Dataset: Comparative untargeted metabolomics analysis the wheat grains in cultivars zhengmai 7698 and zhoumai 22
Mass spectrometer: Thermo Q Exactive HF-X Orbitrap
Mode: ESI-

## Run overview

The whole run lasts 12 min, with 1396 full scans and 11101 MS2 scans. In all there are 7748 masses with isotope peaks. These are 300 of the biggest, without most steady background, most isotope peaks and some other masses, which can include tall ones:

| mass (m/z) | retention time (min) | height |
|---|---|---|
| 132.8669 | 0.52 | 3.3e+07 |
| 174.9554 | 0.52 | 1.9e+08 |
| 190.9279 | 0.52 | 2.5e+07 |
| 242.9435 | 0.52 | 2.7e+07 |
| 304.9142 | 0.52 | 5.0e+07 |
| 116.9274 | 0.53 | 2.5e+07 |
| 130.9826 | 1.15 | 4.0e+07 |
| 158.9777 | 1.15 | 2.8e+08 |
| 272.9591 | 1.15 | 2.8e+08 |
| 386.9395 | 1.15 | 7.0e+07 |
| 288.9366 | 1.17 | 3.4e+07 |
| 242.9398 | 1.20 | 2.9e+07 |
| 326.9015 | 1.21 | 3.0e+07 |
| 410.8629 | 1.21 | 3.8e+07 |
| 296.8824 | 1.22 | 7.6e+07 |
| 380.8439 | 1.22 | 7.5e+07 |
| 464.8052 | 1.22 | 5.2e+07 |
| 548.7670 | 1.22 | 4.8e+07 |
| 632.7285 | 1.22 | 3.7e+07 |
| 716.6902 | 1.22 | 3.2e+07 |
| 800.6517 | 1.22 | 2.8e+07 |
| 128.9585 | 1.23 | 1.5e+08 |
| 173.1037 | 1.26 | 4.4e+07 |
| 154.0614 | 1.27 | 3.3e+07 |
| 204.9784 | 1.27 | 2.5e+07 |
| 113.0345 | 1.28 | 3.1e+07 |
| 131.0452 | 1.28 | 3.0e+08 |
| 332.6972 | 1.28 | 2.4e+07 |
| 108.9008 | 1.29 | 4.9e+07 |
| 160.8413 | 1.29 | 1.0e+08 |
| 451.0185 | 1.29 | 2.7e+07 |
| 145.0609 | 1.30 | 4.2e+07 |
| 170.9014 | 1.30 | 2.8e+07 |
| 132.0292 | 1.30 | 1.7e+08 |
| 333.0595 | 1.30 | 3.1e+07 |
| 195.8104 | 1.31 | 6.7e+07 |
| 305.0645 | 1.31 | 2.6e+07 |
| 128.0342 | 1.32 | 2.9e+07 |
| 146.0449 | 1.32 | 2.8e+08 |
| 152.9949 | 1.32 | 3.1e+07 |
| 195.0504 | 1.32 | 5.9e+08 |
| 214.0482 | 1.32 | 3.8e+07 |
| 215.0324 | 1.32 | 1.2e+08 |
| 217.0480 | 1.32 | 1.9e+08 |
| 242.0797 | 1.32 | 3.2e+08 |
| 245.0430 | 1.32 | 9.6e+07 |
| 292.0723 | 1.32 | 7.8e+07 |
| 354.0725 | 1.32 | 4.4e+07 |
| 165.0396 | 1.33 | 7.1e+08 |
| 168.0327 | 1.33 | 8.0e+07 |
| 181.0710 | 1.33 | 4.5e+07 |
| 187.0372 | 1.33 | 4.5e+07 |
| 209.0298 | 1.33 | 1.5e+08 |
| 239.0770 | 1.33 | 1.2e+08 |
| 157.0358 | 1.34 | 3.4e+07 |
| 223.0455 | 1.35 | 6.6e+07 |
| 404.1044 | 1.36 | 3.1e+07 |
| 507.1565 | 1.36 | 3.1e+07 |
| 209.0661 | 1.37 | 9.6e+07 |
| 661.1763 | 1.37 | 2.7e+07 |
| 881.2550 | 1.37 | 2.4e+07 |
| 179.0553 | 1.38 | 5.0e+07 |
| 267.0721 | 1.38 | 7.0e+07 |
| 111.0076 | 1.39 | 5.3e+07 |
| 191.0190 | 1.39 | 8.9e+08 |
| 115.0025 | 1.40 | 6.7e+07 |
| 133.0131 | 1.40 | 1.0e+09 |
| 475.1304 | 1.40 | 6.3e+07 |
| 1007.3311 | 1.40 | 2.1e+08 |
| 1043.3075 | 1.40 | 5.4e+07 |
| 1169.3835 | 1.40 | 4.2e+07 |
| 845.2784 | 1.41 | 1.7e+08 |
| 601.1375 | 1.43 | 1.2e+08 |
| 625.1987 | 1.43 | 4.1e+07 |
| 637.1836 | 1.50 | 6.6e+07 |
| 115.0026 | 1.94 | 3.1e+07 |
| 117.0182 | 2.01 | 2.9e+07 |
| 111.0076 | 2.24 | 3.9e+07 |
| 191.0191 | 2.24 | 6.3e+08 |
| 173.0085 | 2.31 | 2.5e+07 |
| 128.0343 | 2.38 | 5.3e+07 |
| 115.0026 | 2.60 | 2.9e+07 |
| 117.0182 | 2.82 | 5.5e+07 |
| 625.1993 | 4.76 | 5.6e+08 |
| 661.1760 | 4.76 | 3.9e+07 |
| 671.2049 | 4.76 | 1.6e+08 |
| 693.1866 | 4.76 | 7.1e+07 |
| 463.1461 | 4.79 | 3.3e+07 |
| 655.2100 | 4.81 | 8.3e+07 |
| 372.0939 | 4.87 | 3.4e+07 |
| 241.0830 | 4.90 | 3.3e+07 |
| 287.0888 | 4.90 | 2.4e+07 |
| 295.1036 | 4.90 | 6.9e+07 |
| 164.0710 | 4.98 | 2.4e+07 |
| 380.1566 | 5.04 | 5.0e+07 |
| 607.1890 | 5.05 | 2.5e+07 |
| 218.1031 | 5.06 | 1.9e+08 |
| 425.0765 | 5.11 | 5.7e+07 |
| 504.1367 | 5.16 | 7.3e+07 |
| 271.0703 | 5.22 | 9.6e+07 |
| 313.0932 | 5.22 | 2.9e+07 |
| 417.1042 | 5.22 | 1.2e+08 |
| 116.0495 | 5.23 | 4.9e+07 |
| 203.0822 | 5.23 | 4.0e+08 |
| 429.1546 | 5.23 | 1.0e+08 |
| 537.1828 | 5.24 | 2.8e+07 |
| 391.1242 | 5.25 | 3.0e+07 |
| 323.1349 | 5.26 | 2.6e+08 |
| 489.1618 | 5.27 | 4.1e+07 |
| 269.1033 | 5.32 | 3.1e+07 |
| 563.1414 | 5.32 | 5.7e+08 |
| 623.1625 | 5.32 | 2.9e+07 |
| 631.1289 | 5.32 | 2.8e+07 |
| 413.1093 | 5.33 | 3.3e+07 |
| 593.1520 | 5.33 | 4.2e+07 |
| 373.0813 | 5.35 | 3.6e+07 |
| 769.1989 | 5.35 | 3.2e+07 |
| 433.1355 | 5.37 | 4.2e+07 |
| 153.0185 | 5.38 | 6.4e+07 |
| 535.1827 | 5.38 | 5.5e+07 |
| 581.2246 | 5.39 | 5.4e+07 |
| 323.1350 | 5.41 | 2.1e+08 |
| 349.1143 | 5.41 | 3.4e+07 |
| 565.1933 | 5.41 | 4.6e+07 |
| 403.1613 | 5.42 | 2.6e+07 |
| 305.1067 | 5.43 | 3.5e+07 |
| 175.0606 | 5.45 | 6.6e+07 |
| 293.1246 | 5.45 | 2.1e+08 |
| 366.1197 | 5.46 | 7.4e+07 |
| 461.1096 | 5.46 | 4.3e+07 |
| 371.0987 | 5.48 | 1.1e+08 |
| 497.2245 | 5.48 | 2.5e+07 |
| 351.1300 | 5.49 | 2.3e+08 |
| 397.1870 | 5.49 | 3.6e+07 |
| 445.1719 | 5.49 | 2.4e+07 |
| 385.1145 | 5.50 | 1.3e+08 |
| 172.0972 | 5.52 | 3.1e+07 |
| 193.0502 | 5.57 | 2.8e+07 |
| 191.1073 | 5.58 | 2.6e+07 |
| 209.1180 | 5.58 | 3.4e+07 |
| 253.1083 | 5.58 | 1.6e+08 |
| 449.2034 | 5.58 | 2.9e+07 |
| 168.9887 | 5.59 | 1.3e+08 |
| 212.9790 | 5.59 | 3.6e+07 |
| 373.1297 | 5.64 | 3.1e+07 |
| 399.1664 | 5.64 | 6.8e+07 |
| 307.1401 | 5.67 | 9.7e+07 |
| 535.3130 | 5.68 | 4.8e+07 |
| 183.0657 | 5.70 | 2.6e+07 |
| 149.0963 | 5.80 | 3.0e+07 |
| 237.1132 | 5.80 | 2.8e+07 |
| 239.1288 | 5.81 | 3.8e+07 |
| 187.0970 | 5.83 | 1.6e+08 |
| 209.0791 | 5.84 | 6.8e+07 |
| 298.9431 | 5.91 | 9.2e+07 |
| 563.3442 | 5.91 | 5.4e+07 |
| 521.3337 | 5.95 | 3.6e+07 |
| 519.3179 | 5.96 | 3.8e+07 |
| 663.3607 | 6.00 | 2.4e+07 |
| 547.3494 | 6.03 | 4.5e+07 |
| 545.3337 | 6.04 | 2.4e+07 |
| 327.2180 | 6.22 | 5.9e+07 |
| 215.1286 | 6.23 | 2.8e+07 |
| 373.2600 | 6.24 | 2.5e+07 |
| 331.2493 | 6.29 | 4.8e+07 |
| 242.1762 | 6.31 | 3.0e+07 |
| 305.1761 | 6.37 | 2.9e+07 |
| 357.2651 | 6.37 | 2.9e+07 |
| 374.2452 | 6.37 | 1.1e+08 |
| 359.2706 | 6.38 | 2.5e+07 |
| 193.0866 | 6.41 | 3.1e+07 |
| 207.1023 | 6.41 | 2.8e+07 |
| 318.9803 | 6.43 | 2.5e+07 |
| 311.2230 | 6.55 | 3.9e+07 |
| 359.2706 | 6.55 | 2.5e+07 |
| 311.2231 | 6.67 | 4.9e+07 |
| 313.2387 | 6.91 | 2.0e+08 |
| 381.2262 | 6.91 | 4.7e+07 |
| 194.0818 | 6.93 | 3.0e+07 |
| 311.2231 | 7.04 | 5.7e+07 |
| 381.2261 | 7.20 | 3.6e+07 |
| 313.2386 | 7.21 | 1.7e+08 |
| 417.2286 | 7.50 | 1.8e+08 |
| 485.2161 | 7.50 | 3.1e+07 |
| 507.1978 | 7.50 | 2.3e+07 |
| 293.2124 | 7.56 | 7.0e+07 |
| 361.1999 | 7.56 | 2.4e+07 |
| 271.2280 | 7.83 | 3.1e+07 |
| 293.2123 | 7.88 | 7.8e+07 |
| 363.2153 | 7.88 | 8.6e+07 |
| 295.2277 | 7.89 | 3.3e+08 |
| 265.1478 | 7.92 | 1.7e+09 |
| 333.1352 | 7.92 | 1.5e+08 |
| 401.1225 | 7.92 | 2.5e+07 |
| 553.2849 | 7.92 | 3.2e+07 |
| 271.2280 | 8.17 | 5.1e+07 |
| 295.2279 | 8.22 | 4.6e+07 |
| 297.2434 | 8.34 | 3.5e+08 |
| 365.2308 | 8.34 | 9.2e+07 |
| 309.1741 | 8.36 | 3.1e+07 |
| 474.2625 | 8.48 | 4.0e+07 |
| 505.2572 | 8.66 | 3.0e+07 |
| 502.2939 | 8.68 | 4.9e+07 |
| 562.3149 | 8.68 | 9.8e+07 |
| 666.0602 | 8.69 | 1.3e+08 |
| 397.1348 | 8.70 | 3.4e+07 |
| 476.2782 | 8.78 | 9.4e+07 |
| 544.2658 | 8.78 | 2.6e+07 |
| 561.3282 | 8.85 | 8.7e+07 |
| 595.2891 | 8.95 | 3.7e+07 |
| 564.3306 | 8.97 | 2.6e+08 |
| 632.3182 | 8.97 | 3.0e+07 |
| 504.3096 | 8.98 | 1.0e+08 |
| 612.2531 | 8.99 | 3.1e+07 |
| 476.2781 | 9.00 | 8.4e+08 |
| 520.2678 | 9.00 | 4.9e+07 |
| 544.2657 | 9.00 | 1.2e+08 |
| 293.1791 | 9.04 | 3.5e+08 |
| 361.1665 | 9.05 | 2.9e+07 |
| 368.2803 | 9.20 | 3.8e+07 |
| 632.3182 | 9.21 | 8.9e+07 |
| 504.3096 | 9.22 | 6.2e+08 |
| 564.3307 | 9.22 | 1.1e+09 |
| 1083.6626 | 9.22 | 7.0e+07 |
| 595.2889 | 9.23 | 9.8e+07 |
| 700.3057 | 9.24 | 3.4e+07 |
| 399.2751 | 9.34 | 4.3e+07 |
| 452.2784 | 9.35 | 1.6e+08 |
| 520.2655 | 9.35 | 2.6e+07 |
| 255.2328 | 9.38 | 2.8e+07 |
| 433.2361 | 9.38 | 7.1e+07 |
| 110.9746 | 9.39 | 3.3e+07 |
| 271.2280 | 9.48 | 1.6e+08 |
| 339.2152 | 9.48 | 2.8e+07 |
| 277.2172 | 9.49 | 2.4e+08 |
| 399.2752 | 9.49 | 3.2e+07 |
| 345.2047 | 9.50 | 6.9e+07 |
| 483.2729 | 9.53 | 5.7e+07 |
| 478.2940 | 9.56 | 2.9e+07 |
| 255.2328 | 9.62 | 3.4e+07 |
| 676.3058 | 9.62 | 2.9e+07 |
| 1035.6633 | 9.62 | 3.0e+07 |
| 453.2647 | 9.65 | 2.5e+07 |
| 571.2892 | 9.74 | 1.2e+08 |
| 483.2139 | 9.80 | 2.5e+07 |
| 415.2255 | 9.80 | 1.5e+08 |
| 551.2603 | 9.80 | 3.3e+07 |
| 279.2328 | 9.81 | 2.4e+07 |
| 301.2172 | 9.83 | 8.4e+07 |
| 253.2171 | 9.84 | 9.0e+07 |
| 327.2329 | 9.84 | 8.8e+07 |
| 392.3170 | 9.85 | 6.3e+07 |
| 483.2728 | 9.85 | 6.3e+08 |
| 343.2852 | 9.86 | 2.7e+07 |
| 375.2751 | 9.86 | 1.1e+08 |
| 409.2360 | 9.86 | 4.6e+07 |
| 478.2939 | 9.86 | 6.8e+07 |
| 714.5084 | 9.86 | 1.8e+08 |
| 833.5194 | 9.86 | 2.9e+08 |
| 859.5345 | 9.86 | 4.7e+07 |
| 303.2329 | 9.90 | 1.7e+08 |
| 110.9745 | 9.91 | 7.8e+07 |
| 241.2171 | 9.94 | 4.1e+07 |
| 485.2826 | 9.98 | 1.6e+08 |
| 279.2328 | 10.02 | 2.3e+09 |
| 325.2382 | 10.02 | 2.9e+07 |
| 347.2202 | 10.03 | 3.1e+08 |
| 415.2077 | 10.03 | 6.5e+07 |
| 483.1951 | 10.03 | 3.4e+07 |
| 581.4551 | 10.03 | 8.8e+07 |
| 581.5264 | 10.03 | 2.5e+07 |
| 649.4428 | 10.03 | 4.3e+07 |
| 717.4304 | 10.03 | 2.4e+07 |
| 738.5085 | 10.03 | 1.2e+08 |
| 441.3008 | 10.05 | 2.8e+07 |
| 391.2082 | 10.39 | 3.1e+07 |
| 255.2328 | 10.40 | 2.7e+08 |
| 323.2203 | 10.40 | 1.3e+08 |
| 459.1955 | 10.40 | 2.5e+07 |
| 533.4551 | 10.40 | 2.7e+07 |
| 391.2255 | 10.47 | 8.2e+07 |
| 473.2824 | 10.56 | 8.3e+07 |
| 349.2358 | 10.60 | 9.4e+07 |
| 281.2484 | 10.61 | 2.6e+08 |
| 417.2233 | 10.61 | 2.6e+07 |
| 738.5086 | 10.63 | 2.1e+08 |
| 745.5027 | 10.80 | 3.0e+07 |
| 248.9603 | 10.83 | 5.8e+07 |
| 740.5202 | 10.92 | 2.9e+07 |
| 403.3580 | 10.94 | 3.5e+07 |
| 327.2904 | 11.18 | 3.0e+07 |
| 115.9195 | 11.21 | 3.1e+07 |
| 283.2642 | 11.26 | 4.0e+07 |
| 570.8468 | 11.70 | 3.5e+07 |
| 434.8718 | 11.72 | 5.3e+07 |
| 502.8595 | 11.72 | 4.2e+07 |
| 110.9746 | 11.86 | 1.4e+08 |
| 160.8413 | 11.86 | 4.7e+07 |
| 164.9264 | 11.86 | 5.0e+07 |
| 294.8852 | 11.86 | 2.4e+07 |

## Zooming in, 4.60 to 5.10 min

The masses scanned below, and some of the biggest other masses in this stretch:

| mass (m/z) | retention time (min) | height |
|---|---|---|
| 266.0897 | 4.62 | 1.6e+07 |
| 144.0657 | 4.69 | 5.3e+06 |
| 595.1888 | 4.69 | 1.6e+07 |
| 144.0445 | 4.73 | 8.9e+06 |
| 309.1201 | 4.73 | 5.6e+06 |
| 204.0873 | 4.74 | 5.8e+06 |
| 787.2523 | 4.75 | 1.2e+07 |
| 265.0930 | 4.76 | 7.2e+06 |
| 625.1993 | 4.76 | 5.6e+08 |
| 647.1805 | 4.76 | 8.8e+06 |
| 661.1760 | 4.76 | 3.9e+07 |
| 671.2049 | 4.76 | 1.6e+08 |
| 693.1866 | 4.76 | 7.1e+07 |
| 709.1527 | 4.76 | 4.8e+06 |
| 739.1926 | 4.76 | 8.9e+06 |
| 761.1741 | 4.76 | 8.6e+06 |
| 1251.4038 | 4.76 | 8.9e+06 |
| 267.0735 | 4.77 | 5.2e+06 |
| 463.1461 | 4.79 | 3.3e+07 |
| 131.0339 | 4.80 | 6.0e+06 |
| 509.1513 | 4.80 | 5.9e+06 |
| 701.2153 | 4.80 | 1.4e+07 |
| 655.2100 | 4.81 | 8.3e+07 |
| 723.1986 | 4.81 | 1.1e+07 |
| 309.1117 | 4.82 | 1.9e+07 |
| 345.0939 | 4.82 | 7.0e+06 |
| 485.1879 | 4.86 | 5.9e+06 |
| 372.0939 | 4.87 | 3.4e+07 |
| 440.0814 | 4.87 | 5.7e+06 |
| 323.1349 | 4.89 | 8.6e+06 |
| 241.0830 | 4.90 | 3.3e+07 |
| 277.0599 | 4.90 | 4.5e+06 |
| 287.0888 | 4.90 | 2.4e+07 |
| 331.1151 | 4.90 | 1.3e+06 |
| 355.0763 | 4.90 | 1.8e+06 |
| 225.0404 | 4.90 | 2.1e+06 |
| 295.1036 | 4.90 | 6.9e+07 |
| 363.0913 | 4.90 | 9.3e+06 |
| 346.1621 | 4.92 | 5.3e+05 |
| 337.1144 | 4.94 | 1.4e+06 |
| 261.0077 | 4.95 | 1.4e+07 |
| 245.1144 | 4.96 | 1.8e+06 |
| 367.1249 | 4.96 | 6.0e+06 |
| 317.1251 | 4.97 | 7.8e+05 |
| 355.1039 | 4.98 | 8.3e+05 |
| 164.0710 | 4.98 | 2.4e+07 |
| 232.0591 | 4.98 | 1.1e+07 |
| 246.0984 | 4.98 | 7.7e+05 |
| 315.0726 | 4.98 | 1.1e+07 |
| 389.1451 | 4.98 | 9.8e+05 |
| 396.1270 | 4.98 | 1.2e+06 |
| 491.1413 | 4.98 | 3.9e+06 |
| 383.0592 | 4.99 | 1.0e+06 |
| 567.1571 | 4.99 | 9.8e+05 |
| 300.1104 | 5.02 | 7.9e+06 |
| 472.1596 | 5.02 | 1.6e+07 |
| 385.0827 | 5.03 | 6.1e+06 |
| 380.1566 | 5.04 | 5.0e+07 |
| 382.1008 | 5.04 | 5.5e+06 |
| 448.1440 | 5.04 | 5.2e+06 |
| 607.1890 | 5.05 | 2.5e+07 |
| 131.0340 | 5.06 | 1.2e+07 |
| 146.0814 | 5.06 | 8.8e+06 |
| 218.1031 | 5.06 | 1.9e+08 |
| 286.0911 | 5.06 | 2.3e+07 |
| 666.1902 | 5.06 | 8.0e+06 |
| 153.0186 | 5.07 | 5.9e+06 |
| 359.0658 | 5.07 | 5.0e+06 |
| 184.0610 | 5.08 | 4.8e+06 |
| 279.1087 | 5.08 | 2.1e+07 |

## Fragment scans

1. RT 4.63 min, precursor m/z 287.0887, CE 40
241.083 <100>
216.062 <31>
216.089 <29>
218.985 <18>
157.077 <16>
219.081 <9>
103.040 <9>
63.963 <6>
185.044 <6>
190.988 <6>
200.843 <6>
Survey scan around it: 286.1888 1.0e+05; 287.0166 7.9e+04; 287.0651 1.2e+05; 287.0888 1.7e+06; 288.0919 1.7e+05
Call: Ion formula probably C11H15N2O7-.

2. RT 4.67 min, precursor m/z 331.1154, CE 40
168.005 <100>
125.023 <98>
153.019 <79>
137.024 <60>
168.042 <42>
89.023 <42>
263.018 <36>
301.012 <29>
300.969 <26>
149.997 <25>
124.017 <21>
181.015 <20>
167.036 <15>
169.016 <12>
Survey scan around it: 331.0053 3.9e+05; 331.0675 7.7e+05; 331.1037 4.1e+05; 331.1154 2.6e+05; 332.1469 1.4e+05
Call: Candidate ion formulas, none certain: C13H19N2O8- 0.10. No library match. The spectrum may be mixed.

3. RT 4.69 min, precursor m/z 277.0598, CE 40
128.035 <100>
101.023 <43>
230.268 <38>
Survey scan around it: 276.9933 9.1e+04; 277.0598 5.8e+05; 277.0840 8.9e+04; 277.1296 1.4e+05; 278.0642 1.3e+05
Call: Elutes with scan 1, and together they fit one molecule, C10H14N2O5, as [M+HCOO]- there and [M+Cl]- here. That would make the ion C10H14ClN2O5-.
Peak assignments: 128.035 = C5H6NO3-; 101.023 = C4H5O3-

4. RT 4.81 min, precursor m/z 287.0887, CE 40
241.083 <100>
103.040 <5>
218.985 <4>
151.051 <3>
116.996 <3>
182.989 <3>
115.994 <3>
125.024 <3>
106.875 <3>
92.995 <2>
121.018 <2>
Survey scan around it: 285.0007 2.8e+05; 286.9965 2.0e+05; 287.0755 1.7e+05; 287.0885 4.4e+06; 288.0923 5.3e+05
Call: Elutes with scan 3, and together they fit one molecule, C10H14N2O5, as [M+Cl]- there and [M+HCOO]- here. The ion is then C11H15N2O7-.

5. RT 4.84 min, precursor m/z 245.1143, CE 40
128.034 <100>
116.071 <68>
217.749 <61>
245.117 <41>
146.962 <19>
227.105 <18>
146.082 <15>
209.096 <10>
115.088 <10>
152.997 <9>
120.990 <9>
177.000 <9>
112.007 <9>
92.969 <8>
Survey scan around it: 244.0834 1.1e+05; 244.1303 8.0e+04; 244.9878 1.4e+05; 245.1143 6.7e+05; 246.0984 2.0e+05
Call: Ion formula probably C10H17N2O5-. Class: Carboxylic acids and derivatives.
Peak assignments: 146.082 = C6H12NO3- (C4H5NO2 lost); 128.034 = C5H6NO3-; 116.071 = C5H10NO2-; 115.088 = C5H11N2O-

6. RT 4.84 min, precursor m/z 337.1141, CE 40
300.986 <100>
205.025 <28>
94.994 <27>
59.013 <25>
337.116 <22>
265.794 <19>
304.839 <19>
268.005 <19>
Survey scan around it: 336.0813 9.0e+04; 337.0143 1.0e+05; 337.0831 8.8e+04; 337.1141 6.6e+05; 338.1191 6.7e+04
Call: Composition C13H21O10-; not identified further. This scan alone may not settle the call. Some main peaks are unassigned, so the spectrum may be mixed.

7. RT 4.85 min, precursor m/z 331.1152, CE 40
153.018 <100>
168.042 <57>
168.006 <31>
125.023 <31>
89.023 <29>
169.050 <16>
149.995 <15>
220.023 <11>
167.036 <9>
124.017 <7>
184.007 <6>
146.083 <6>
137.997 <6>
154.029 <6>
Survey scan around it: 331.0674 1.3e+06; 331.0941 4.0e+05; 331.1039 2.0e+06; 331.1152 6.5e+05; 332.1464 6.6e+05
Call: Candidate ion formulas, none certain: C13H19N2O8- 0.74. If C13H19N2O8-: fragment formulas: 220.023 C10H6NO5-, 169.050 C8H9O4-, 153.018 C7H5O4-, 125.023 C6H5O3-, 89.023 C3H5O3-. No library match. The spectrum may be mixed.

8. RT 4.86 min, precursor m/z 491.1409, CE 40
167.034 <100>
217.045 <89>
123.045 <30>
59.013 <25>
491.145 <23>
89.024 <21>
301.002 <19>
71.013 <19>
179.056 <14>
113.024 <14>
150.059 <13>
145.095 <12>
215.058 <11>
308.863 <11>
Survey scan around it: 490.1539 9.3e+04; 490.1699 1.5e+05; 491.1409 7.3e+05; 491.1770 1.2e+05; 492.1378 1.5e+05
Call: Composition C20H27O14-; not identified further.
Peak assignments: 179.056 = C6H11O6-; 167.034 = C8H7O4-; 113.024 = C5H5O3-; 89.024 = C3H5O3-; 71.013 = C3H3O2-; 59.013 = C2H3O2-

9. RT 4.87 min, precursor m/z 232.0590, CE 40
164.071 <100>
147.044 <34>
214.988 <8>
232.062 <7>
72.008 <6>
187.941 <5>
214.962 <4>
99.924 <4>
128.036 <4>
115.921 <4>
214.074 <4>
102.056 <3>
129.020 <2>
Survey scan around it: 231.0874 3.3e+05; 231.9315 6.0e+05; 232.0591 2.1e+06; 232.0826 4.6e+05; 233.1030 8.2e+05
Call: Phenylalanine, NC(Cc1ccccc1)C(=O)O; C9H11NO2, [M-H+HCOONa]-. No standard was run. Another ion of the same compound would help confirm this.
Peak assignments: 164.071 = C9H10NO2- (CHNaO2 lost); 147.044 = C9H7O2- (CH4NNaO2 lost); 72.008 = C2H2NO2-

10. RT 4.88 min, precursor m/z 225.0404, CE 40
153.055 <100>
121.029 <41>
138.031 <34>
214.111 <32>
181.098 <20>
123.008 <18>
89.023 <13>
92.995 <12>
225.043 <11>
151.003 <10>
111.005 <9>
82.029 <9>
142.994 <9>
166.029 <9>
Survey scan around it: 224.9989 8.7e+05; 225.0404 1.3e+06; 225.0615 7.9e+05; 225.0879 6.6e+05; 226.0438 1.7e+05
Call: Composition C10H9O6-; not identified further.
Peak assignments: 153.055 = C8H9O3- (C2O3 lost); 138.031 = C7H6O3-•; 121.029 = C7H5O2-; 89.023 = C3H5O3-

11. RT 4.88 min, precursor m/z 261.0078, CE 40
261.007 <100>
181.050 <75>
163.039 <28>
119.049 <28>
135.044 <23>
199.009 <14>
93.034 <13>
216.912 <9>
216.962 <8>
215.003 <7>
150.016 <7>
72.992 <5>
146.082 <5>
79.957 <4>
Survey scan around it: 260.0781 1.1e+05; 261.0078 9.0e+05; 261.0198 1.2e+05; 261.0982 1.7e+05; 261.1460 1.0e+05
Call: Composition C9H9O7S-; not identified further.
Peak assignments: 261.007 = precursor; 181.050 = C9H9O4- (SO3 lost); 163.039 = C9H7O3- (H2O4S lost); 135.044 = C8H7O2-; 119.049 = C8H7O-; 93.034 = C6H5O-; 72.992 = C2HO3-

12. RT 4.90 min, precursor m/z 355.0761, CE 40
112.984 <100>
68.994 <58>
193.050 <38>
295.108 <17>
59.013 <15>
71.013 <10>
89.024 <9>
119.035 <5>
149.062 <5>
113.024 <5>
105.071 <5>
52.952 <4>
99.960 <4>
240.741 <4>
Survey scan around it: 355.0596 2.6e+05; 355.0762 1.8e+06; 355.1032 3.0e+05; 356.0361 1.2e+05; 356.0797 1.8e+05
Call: This mass peaks at the same time as that of scan 3, and together they fit one molecule, C10H14N2O5, as [M+Cl]- there and [M+CF3COO]- here. So this ion is probably C12H14F3N2O7-.
Peak assignments: 149.062 = C6H10FO3-; 112.984 = C2F3O2-; 89.024 = C3H5O3-; 71.013 = C3H3O2-; 68.994 = CF3-; 59.013 = C2H3O2-

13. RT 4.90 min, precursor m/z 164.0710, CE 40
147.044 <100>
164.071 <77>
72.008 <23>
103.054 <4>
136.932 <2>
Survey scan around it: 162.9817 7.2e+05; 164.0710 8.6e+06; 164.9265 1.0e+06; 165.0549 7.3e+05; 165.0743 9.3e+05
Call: Elutes with scan 9, and together they fit one molecule, C9H11NO2, as [M-H+HCOONa]- there and [M-H]- here. Phenylalanine, NC(Cc1ccccc1)C(=O)O; C9H11NO2, [M-H]-. No standard was run. Class: Carboxylic acids and derivatives.
Peak assignments: 164.071 = precursor; 147.044 = C9H7O2- (NH3 lost); 103.054 = C8H7- (CH3NO2 lost); 72.008 = C2H2NO2- (C7H8 lost)
Possible structures for C9H11NO2 [M-H]- (probability): Phenylalanine, NC(Cc1ccccc1)C(=O)O, p=0.97; none of these, p=0.03

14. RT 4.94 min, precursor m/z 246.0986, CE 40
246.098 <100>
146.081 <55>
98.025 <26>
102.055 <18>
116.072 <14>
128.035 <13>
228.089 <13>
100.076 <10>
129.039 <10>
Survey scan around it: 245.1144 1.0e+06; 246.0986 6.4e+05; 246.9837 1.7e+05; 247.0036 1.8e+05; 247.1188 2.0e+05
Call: Composition C10H16NO6-; not identified further. Class: Carboxylic acids and derivatives.
Peak assignments: 246.098 = precursor; 146.081 = C6H12NO3-; 128.035 = C5H6NO3-; 116.072 = C5H10NO2-; 102.055 = C4H8NO2-; 100.076 = C5H10NO-; 98.025 = C4H4NO2-

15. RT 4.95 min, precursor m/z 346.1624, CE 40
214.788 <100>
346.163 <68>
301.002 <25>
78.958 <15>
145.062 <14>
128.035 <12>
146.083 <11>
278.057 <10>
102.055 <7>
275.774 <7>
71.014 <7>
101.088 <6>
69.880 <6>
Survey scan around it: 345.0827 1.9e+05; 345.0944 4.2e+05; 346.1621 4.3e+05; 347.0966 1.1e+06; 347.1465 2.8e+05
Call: No formula scored well. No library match.

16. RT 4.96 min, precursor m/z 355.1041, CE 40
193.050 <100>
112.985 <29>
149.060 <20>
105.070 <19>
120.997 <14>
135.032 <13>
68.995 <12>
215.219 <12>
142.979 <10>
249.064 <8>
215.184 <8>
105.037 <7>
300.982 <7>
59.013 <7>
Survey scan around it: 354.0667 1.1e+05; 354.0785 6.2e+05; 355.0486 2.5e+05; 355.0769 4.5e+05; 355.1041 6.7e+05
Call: Ion C16H19O9-, likely [M-H]- of C16H20O9; structure open.
Peak assignments: 193.050 = C10H9O4-; 149.060 = C9H9O2-; 105.070 = C8H9-; 59.013 = C2H3O2-

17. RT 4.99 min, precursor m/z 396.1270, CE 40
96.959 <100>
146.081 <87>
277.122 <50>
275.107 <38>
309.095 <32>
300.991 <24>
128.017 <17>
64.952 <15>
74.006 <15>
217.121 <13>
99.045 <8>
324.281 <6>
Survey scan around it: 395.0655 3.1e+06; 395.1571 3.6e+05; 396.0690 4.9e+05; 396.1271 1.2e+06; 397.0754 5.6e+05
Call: Candidate ion formulas, none certain: C22H22NO4S- 0.24. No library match.

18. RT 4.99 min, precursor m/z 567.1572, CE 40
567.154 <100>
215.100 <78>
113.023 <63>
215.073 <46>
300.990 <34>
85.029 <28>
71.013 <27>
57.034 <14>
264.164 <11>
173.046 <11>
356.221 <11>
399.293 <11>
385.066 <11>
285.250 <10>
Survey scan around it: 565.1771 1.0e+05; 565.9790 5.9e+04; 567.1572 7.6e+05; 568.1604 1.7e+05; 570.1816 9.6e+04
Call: Composition C22H31O17-; not identified further. Another ion of the same compound would help confirm this.

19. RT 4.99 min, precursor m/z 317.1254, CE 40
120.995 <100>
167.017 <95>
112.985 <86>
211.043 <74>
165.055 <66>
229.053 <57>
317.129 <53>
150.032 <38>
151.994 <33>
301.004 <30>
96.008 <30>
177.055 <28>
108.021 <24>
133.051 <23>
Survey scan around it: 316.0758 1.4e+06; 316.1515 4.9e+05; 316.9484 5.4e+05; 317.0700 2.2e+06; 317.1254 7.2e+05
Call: Ion formula probably C14H21O8-. Another ion of the same compound would help confirm this. Some main peaks are unassigned, so the spectrum may be mixed. The spectrum may be mixed.

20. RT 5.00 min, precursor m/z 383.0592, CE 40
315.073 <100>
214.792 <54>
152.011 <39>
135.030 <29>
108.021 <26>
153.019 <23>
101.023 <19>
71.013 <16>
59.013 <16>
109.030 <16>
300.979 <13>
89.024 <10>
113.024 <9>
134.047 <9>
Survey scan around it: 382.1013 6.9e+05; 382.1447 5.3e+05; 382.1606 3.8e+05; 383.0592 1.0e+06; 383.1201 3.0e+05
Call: Composition C14H16NaO11-; not identified further. Another ion of the same compound would help confirm this.

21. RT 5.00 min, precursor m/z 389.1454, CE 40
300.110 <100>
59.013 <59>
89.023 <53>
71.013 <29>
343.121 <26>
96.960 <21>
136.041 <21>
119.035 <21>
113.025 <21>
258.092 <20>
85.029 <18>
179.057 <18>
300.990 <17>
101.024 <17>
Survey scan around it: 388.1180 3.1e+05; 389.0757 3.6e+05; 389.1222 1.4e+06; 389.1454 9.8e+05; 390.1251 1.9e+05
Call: Ion C17H25O10-, likely [M+HCOO]- of C16H24O8; structure open. The spectrum may be mixed.

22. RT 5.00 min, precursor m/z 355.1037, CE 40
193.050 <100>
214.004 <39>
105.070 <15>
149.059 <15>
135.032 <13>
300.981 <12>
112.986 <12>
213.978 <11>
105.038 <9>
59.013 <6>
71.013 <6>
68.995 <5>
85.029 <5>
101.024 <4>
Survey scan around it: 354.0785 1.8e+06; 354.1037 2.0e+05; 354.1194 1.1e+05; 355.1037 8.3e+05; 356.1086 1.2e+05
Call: Composition C16H19O9-; not identified further.
Peak assignments: 193.050 = C10H9O4-; 149.059 = C9H9O2-; 105.070 = C8H9-; 101.024 = C4H5O3-; 85.029 = C4H5O2-; 71.013 = C3H3O2-; 59.013 = C2H3O2-

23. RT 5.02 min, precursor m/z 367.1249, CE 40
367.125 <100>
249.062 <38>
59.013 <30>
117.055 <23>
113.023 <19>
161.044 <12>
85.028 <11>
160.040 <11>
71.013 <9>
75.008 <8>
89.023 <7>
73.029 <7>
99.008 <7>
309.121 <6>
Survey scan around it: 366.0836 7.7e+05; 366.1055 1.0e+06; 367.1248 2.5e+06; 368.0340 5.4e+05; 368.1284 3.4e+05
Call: Candidate ion formulas, none certain: C15H19N4O7- 0.12. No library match.

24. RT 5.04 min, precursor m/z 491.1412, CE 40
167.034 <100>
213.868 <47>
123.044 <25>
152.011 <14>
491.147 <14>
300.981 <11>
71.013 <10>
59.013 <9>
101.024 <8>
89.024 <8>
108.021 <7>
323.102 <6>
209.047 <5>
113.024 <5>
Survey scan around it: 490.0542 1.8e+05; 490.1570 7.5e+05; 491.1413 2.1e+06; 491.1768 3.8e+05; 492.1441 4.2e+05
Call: Composition C20H27O14-; not identified further. Class: Tannins.
Peak assignments: 167.034 = C8H7O4-; 152.011 = C7H4O4-•; 123.044 = C7H7O2-; 113.024 = C5H5O3-; 101.024 = C4H5O3-; 89.024 = C3H5O3-; 71.013 = C3H3O2-; 59.013 = C2H3O2-

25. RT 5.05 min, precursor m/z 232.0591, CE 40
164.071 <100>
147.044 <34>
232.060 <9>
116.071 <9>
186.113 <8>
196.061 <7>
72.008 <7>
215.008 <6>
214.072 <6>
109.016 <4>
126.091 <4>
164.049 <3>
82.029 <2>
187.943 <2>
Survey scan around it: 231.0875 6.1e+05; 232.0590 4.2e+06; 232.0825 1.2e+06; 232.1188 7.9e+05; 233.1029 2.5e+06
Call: Likely Phenylalanine, NC(Cc1ccccc1)C(=O)O (C9H11NO2, [M-H+HCOONa]-). Class: Carboxylic acids and derivatives. Another ion of the same compound would help confirm this.
Peak assignments: 196.061 = C9H10NO4- (CHNa lost); 164.071 = C9H10NO2- (CHNaO2 lost); 147.044 = C9H7O2- (CH4NNaO2 lost); 72.008 = C2H2NO2-

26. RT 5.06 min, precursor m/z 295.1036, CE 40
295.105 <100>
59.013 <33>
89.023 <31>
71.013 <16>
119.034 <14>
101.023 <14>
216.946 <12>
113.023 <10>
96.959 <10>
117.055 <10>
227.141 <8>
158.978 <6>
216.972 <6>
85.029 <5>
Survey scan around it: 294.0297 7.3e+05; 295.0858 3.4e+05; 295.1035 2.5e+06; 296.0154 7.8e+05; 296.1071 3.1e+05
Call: No formula scored well. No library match.

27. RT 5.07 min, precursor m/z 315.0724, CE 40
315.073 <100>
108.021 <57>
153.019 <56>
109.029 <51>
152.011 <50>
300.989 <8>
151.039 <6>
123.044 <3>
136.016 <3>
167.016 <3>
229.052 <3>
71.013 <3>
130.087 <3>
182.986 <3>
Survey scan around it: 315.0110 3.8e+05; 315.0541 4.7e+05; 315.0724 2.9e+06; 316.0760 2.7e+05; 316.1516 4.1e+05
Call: Neutral formula C13H16O9 ([M-H]-); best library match gentisic acid 5-O-beta-glucoside, SMILES O(c1ccc(O)c(C(=O)O)c1)C1OC(CO)C(O)C(O)C1O. Stereochemistry is not determined. Compound class: Organic oxygen compounds / Organooxygen compounds.
Peak assignments: 315.073 = precursor; 153.019 = C7H5O4-; 152.011 = C7H4O4-•; 151.039 = C8H7O3-; 123.044 = C7H7O2-; 109.029 = C6H5O2-; 108.021 = C6H4O2-•; 71.013 = C3H3O2-

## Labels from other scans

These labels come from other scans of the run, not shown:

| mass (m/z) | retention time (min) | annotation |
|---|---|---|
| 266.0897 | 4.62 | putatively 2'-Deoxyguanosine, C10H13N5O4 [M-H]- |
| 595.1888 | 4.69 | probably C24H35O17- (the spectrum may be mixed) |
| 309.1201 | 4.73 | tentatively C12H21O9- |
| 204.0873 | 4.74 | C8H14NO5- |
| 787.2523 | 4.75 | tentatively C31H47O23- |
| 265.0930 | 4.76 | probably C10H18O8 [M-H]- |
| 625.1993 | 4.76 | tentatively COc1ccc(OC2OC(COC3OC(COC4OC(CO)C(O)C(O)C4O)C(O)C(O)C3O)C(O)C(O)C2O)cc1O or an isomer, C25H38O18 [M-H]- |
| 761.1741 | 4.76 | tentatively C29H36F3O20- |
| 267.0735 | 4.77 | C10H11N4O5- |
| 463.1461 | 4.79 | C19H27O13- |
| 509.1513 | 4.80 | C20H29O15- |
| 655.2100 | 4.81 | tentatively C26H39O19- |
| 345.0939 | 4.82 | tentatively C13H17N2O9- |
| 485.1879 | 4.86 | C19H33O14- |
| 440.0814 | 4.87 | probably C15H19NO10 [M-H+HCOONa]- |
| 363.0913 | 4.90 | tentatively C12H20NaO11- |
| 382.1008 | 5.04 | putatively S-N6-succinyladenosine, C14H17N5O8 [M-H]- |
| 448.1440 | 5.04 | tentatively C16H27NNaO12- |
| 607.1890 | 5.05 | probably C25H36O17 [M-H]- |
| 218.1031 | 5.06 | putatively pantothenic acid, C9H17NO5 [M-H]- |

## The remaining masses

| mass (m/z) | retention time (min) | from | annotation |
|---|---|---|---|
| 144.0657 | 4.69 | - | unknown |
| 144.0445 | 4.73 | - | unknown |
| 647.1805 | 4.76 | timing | probably [M+Na-2H]- of the molecule that gives 625.1993 (C25H38O18) |
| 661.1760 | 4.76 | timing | probably [M+Cl]- of the molecule that gives 625.1993 (C25H38O18) |
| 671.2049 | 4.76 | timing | probably [M+HCOO]- of the molecule that gives 625.1993 (C25H38O18) |
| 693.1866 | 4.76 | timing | probably [M-H+HCOONa]- of the molecule that gives 625.1993 (C25H38O18) |
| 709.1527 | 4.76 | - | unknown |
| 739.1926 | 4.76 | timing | probably [M+CF3COO]- of the molecule that gives 625.1993 (C25H38O18) |
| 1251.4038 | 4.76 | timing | probably [2M-H]- of the molecule that gives 625.1993 (C25H38O18) |
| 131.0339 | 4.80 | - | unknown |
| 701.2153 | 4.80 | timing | probably [M+HCOO]- of the molecule that gives 655.2100 (tentatively C26H40O19) |
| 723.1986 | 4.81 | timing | probably [M-H+HCOONa]- of the molecule that gives 655.2100 (tentatively C26H40O19) |
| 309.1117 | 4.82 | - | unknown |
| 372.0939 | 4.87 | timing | probably [M-H]- of the molecule that gives 440.0814 (C15H19NO10) |
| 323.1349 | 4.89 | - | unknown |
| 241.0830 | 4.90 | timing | probably [M-H]- of the molecule that gives 277.0599 (C10H14N2O5) |
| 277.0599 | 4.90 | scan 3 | probably C10H14N2O5 [M+Cl]- |
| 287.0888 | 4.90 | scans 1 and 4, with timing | probably [M+HCOO]- of the molecule that gives 277.0599 (C10H14N2O5) |
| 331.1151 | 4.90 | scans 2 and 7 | unknown |
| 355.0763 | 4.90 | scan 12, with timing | probably [M+CF3COO]- of the molecule that gives 277.0599 (C10H14N2O5) |
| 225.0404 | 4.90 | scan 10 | C10H9O6- |
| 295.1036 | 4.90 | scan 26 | unknown |
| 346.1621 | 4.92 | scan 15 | unknown |
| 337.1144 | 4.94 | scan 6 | probably C13H21O10- (the spectrum may be mixed) |
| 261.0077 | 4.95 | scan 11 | C9H9O7S- |
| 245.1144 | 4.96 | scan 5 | tentatively C10H17N2O5- |
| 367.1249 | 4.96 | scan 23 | unknown |
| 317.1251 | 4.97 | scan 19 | tentatively C14H21O8- (the spectrum may be mixed) |
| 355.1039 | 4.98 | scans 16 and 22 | probably C16H20O9 [M-H]- |
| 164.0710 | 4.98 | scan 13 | Phenylalanine, C9H11NO2 [M-H]- |
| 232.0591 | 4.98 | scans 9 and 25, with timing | probably [M-H+HCOONa]- of the molecule that gives 164.0710 (Phenylalanine) |
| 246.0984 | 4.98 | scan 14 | C10H16NO6- |
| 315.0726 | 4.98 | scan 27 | putatively gentisic acid 5-O-beta-glucoside or an isomer, C13H16O9 [M-H]- |
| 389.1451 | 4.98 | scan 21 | probably C16H24O8 [M+HCOO]- (the spectrum may be mixed) |
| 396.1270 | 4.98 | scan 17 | unknown |
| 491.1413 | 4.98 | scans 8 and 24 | C20H27O14- |
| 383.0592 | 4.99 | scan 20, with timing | probably [M-H+HCOONa]- of the molecule that gives 315.0726 (putatively gentisic acid 5-O-beta-glucoside or an isomer) |
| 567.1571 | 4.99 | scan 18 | probably C22H31O17- |
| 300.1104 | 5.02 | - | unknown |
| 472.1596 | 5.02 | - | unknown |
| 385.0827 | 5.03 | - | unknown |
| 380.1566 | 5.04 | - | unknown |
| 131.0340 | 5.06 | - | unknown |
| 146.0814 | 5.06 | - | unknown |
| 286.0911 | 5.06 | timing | probably [M-H+HCOONa]- of the molecule that gives 218.1031 (putatively pantothenic acid) |
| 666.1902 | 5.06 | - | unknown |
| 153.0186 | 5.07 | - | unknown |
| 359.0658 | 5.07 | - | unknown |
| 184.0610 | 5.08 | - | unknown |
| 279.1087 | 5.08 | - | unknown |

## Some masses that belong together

- At 4.76 min, 7 masses probably come from one molecule, tentatively COc1ccc(OC2OC(COC3OC(COC4OC(CO)C(O)C(O)C4O)C(O)C(O)C3O)C(O)C(O)C2O)cc1O or an isomer (C25H38O18): 625.1993 [M-H]-, 671.2049 [M+HCOO]-, 661.1760 [M+Cl]-, 647.1805 [M+Na-2H]-, 693.1866 [M-H+HCOONa]-, 739.1926 [M+CF3COO]- and 1251.4038 [2M-H]-.
- At 4.81 min, 3 masses probably come from one molecule, C26H40O19: 655.2100 [M-H]-, 701.2153 [M+HCOO]- and 723.1986 [M-H+HCOONa]-.
- At 4.87 min, 2 masses probably come from one molecule, C15H19NO10: 440.0814 [M-H+HCOONa]- and 372.0939 [M-H]-.
- At 4.90 min, 4 masses probably come from one molecule, C10H14N2O5: 277.0599 [M+Cl]-, 241.0830 [M-H]-, 287.0888 [M+HCOO]- and 355.0763 [M+CF3COO]-.
- At 4.98 min, 2 masses probably come from one molecule, Phenylalanine (C9H11NO2): 164.0710 [M-H]- and 232.0591 [M-H+HCOONa]-.
- At 4.98 min, 2 masses probably come from one molecule, putatively gentisic acid 5-O-beta-glucoside or an isomer (C13H16O9): 315.0726 [M-H]- and 383.0592 [M-H+HCOONa]-.
- At 5.06 min, 2 masses probably come from one molecule, putatively pantothenic acid (C9H17NO5): 218.1031 [M-H]- and 286.0911 [M-H+HCOONa]-.